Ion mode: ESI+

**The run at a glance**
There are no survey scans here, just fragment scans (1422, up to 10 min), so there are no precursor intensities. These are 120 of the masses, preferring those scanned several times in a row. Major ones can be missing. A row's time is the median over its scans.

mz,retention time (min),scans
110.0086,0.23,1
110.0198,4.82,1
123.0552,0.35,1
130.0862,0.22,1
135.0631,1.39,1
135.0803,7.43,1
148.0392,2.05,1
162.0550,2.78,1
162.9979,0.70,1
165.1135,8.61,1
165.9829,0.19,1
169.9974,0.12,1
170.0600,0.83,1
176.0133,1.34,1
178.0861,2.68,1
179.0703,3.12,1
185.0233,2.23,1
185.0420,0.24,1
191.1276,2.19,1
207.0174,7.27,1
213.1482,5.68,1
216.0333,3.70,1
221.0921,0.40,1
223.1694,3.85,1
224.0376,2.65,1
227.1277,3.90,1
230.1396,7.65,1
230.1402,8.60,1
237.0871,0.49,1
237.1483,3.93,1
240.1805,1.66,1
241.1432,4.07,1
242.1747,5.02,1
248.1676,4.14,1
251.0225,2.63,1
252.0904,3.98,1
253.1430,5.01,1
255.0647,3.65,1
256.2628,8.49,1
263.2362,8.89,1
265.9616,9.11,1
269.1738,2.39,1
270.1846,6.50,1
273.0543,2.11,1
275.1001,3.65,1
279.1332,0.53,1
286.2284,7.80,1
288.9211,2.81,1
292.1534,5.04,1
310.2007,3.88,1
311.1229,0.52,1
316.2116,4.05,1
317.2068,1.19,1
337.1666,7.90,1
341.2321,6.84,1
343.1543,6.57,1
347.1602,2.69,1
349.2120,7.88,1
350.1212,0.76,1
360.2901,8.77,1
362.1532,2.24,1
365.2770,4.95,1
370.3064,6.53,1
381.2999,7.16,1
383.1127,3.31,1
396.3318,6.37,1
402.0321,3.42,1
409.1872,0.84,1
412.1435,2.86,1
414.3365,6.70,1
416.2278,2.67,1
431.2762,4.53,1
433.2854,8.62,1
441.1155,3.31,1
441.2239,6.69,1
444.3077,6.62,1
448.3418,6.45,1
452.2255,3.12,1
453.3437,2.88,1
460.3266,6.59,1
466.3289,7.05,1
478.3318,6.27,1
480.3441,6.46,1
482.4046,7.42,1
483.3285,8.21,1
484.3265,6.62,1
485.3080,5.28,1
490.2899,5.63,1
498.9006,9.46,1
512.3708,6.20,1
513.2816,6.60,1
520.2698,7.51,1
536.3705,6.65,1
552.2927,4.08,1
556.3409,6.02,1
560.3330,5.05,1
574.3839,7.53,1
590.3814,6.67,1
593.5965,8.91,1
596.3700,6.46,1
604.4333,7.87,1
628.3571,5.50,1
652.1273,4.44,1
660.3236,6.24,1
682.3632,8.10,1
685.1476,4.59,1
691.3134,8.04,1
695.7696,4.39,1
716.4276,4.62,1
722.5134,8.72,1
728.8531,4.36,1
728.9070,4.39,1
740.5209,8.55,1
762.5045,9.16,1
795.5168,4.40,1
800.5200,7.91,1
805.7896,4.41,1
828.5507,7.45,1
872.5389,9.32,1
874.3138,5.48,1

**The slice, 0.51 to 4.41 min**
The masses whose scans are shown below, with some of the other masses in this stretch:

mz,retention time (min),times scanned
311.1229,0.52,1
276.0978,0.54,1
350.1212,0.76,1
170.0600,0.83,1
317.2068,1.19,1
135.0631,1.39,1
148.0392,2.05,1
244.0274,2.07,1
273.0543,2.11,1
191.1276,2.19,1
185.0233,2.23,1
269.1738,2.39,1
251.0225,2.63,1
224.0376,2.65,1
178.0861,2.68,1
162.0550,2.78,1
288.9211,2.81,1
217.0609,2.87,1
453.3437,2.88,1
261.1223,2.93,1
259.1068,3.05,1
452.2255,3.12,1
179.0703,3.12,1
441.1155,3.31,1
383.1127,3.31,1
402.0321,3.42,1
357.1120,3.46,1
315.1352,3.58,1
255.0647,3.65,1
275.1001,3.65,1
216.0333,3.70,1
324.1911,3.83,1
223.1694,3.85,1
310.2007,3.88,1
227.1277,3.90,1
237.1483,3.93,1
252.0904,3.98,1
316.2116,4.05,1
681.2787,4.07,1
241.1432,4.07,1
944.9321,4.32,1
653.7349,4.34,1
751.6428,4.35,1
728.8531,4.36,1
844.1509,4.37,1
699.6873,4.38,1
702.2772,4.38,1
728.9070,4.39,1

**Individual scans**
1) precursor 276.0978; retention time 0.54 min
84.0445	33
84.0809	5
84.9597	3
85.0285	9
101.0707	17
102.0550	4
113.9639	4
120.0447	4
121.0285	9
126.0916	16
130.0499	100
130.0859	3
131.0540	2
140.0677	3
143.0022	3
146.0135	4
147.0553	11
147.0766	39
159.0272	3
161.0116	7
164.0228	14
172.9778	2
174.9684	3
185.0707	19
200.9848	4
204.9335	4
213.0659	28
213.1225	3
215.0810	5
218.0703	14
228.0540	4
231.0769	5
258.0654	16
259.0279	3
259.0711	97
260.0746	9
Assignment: Composition C13H14N3O4+; not identified further. (p = 0.94). Class: Carboxylic acids and derivatives.
Peaks: 84.0445 C4H6NO+ (loss of C9H8N2O3) | 84.0809 C5H10N+ (loss of C8H4N2O4) | 85.0285 C4H5O2+ (loss of C9H9N3O2) | 101.0707 C4H9N2O+ (loss of C9H5NO3) | 102.0550 C4H8NO2+ (loss of C9H6N2O2) | 121.0285 C7H5O2+ (loss of C6H9N3O2) | 130.0499 C5H8NO3+ (loss of C8H6N2O) | 147.0553 C8H7N2O+ (loss of C5H7NO3) | 185.0707 C11H9N2O+ (loss of C2H5NO3) | 213.0659 C12H9N2O2+ (loss of CH5NO2) | 215.0810 C12H11N2O2+ (loss of CH3NO2) | 231.0769 C12H11N2O3+ (loss of CH3NO) | 259.0711 C13H11N2O4+ (loss of NH3)

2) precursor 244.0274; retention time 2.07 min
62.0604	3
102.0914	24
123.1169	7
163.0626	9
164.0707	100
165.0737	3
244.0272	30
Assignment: Likely formula C9H9NO5S ([M+H]+, ion C9H10NO5S+). (p = 0.96). Class: Organic sulfuric acids and derivatives.
Chance of each structure for C9H9NO5S [M+H]+: 0.16 O=C1CCc2cc(OS(=O)(=O)O)ccc2N1 (in silico) | 0.84 other
Peaks: 164.0707 C9H10NO2+ (loss of SO3) | 244.0272 C9H10NO5S+ precursor

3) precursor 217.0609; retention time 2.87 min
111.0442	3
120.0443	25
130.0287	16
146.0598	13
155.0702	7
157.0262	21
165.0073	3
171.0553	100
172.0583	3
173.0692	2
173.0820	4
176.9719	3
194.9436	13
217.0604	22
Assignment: Likely formula C11H8N2O3 ([M+H]+, ion C11H9N2O3+). (p = 0.84).
Peaks: 120.0443 C7H6NO+ (loss of C4H3NO2) | 146.0598 C9H8NO+ (loss of C2HNO2) | 171.0553 C10H7N2O+ (loss of CH2O2) | 217.0604 C11H9N2O3+ precursor

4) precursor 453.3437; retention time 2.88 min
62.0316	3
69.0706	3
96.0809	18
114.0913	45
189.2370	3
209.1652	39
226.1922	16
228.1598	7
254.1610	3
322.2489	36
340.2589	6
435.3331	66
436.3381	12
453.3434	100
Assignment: Composition C24H45N4O4+; not identified further. (p = 0.99). Class: Lactams.
Peaks: 69.0706 C5H9+ | 96.0809 C6H10N+ | 114.0913 C6H12NO+ | 209.1652 C12H21N2O+ | 226.1922 C12H24N3O+ | 228.1598 C12H22NO3+ | 322.2489 C18H32N3O2+ (loss of C6H13NO2) | 340.2589 C18H34N3O3+ (loss of C6H11NO) | 435.3331 C24H43N4O3+ (loss of H2O) | 453.3434 C24H45N4O4+ precursor

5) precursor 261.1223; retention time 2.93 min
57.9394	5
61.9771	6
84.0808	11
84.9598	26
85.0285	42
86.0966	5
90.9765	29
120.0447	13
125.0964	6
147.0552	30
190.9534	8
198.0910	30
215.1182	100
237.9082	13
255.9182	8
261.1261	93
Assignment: Mass differences fit CH2O2 to 215.1182. Formula candidates: C14H17N2O3+ 0.73. If right, neutral C14H16N2O3, [M+H]+. Under C14H17N2O3+: fragment formulas: 215.1182 C13H15N2O+, 198.0910 C13H12NO+, 147.0552 C8H7N2O+, 125.0964 C8H13O+, 120.0447 C7H6NO+, 86.0966 C5H12N+, 85.0285 C4H5O2+, 84.0808 C5H10N+.

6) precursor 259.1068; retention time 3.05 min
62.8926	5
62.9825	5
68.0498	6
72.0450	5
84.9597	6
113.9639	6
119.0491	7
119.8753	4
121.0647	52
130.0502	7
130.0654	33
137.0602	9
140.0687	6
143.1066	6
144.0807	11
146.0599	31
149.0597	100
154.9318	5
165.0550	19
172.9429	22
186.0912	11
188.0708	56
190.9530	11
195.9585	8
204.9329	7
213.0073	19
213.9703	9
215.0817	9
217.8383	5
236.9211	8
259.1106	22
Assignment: Mass differences fit C5H7NO3 to 130.0654. By mass alone: 144.0807 C10H10N+, 143.1066 C8H15O2+, 137.0602 C8H9O2+, 130.0654 C9H8N+, 130.0502 C5H8NO3+, 121.0647 C8H9O+, 68.0498 C4H6N+. Often a marker: 130.0654 (indole methylene); isomers are possible. Formula candidates: C14H15N2O3+ 0.17.

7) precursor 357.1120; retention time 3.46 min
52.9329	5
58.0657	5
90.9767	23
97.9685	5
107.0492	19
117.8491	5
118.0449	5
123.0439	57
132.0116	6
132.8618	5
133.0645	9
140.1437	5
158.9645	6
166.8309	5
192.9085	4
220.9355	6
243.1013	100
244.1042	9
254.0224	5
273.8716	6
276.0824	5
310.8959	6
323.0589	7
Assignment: Ion formula probably C15H21N2O6S+. This ion alone may not settle the call.

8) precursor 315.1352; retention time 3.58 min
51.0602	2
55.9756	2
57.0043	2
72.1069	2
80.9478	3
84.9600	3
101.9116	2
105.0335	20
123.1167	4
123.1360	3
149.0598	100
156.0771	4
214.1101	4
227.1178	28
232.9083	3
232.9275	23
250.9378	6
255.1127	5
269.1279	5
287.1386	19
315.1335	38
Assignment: Likely formula C17H18N2O4 ([M+H]+, ion C17H19N2O4+). This scan alone may not settle the call. (p = 0.72).
Chance of each structure for C17H18N2O4 [M+H]+: 0.16 C=CC1=C(C)C(=O)NC1=Cc1[nH]c(C=O)c(CCC(=O)O)c1C | 0.07 C=CC1=C(C)C(=Cc2[nH]c(C=O)c(CCC(=O)O)c2C)NC1=O | 0.77 other
Peaks: 105.0335 C7H5O+ | 149.0598 C9H9O2+ (loss of C8H10N2O2) | 227.1178 C14H15N2O+ (loss of C3H4O3) | 255.1127 C15H15N2O2+ (loss of C2H4O2) | 269.1279 C16H17N2O2+ (loss of CH2O2) | 287.1386 C16H19N2O3+ (loss of CO) | 315.1335 C17H19N2O4+ precursor

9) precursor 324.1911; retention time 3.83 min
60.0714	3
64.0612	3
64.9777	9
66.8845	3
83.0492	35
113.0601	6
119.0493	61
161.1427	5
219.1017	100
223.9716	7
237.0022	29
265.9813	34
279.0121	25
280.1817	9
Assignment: By mass alone: 113.0601 C6H9O2+, 83.0492 C5H7O+. Formula candidates: C16H26N3O4+ 0.16.

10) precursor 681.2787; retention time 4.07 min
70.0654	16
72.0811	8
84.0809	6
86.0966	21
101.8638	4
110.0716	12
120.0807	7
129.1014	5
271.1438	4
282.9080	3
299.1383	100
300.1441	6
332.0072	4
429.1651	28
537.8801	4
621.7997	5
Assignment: By mass alone: 120.0807 C8H10N+, 86.0966 C5H12N+, 84.0809 C5H10N+, 72.0811 C4H10N+, 70.0654 C4H8N+. Often a marker: 86.0966 (leucine or isoleucine immonium), 70.0654 (proline immonium); isomers are possible.

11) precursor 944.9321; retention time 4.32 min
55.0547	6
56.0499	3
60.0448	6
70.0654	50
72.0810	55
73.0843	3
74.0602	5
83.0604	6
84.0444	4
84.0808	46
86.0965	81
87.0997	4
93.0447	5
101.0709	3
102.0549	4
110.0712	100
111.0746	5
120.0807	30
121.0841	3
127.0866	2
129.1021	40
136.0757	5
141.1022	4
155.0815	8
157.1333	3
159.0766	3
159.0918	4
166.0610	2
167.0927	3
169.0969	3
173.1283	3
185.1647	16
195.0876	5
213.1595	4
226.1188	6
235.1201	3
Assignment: By mass alone: 155.0815 C7H11N2O2+, 136.0757 C8H10NO+, 129.1021 C6H13N2O+, 120.0807 C8H10N+, 110.0712 C5H8N3+, 86.0965 C5H12N+, 84.0808 C5H10N+, 83.0604 C4H7N2+, 72.0810 C4H10N+, 70.0654 C4H8N+, 60.0448 C2H6NO+, 55.0547 C4H7+. Often a marker: 120.0807 (phenylalanine immonium), 110.0712 (histidine immonium), 86.0965 (leucine or isoleucine immonium); isomers are possible.

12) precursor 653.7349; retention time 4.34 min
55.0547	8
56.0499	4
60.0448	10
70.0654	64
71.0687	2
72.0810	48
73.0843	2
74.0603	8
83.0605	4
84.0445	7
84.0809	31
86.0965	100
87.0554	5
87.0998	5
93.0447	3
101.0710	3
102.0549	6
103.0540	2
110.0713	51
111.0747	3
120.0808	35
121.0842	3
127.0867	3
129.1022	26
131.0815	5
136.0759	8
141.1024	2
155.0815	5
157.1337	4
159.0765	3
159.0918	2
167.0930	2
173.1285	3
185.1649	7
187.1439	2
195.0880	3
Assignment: By mass alone: 136.0759 C8H10NO+, 131.0815 C5H11N2O2+, 129.1022 C6H13N2O+, 120.0808 C8H10N+, 110.0713 C5H8N3+, 102.0549 C4H8NO2+, 86.0965 C5H12N+, 84.0809 C5H10N+, 84.0445 C4H6NO+, 74.0603 C3H8NO+, 72.0810 C4H10N+, 70.0654 C4H8N+, 60.0448 C2H6NO+, 55.0547 C4H7+. Often a marker: 120.0808 (phenylalanine immonium), 110.0713 (histidine immonium), 86.0965 (leucine or isoleucine immonium); isomers are possible.

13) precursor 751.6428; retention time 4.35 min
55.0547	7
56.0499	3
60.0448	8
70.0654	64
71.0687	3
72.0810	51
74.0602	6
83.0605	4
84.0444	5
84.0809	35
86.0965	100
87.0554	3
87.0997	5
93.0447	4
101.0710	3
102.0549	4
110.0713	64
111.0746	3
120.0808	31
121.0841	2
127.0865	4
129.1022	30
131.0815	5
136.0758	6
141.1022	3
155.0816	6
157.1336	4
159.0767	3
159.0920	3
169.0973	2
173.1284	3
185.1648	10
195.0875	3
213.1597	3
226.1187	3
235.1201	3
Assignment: By mass alone: 155.0816 C7H11N2O2+, 136.0758 C8H10NO+, 131.0815 C5H11N2O2+, 129.1022 C6H13N2O+, 120.0808 C8H10N+, 110.0713 C5H8N3+, 86.0965 C5H12N+, 84.0809 C5H10N+, 84.0444 C4H6NO+, 74.0602 C3H8NO+, 72.0810 C4H10N+, 70.0654 C4H8N+, 60.0448 C2H6NO+, 55.0547 C4H7+. Often a marker: 120.0808 (phenylalanine immonium), 110.0713 (histidine immonium), 86.0965 (leucine or isoleucine immonium); isomers are possible.

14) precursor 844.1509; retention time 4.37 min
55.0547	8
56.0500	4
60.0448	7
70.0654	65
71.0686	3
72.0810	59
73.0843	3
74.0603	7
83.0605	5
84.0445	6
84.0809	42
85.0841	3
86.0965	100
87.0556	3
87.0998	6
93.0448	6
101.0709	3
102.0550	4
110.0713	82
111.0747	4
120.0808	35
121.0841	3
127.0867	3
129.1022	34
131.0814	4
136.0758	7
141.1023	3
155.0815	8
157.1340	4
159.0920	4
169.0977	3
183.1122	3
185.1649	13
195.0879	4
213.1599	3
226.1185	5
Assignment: By mass alone: 155.0815 C7H11N2O2+, 136.0758 C8H10NO+, 129.1022 C6H13N2O+, 120.0808 C8H10N+, 110.0713 C5H8N3+, 93.0448 C5H5N2+, 86.0965 C5H12N+, 84.0809 C5H10N+, 84.0445 C4H6NO+, 83.0605 C4H7N2+, 74.0603 C3H8NO+, 72.0810 C4H10N+, 70.0654 C4H8N+, 60.0448 C2H6NO+, 55.0547 C4H7+. Often a marker: 120.0808 (phenylalanine immonium), 110.0713 (histidine immonium), 86.0965 (leucine or isoleucine immonium); isomers are possible.

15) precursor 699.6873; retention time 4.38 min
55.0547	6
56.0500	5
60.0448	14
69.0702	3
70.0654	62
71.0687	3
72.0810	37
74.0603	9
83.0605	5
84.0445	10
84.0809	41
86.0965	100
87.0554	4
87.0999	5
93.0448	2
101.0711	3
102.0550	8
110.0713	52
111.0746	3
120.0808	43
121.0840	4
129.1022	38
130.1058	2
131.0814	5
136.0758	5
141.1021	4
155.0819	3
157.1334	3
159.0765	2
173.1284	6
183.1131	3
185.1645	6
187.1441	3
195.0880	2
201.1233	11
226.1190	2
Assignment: By mass alone: 173.1284 C8H17N2O2+, 136.0758 C8H10NO+, 131.0814 C5H11N2O2+, 129.1022 C6H13N2O+, 120.0808 C8H10N+, 110.0713 C5H8N3+, 102.0550 C4H8NO2+, 86.0965 C5H12N+, 84.0809 C5H10N+, 84.0445 C4H6NO+, 74.0603 C3H8NO+, 72.0810 C4H10N+, 70.0654 C4H8N+, 60.0448 C2H6NO+, 55.0547 C4H7+. Often a marker: 120.0808 (phenylalanine immonium), 110.0713 (histidine immonium), 86.0965 (leucine or isoleucine immonium); isomers are possible.

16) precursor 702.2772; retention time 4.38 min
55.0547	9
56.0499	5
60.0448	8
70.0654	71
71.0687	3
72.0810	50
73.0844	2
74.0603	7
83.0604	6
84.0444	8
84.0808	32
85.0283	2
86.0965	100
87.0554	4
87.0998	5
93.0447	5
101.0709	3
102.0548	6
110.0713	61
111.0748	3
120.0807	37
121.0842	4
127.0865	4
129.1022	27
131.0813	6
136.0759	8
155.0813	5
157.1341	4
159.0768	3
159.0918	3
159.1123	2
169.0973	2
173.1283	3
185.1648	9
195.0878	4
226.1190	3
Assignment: By mass alone: 155.0813 C7H11N2O2+, 136.0759 C8H10NO+, 131.0813 C5H11N2O2+, 129.1022 C6H13N2O+, 120.0807 C8H10N+, 110.0713 C5H8N3+, 102.0548 C4H8NO2+, 86.0965 C5H12N+, 84.0808 C5H10N+, 84.0444 C4H6NO+, 83.0604 C4H7N2+, 74.0603 C3H8NO+, 72.0810 C4H10N+, 70.0654 C4H8N+, 60.0448 C2H6NO+, 55.0547 C4H7+. Often a marker: 120.0807 (phenylalanine immonium), 110.0713 (histidine immonium), 86.0965 (leucine or isoleucine immonium); isomers are possible.

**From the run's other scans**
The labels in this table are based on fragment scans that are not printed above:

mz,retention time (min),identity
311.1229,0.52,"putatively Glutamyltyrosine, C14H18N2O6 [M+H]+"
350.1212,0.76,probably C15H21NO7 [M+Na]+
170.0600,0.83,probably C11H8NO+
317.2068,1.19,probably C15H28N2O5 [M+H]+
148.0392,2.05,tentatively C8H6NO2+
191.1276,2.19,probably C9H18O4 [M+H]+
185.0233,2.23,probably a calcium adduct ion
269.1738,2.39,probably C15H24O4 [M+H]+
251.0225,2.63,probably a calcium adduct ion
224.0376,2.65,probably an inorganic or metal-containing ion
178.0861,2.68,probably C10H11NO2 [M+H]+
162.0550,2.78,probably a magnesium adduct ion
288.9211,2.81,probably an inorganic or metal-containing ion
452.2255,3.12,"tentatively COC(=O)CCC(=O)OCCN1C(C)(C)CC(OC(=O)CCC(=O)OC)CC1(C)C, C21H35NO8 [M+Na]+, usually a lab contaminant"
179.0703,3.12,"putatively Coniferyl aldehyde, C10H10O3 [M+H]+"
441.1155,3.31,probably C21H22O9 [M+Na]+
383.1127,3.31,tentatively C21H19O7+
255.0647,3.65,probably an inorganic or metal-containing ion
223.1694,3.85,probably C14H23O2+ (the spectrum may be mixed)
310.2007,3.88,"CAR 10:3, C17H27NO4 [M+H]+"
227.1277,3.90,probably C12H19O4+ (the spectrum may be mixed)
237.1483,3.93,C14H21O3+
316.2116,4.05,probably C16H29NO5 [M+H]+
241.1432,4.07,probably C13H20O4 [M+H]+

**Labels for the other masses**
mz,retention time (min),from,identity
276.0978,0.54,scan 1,C13H14N3O4+
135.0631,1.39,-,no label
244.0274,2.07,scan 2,probably C9H9NO5S [M+H]+
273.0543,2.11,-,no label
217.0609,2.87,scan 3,probably C11H8N2O3 [M+H]+
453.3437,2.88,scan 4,C24H45N4O4+
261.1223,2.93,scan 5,no label
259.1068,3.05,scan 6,no label
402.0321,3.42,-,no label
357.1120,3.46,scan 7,tentatively C15H21N2O6S+
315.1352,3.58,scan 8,probably C17H18N2O4 [M+H]+
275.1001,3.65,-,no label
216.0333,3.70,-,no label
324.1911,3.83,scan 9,no label
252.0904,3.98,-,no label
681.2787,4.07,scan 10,no label
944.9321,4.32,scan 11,no label
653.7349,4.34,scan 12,no label
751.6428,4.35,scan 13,no label
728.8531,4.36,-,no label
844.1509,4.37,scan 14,no label
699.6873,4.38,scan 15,no label
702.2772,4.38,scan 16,no label
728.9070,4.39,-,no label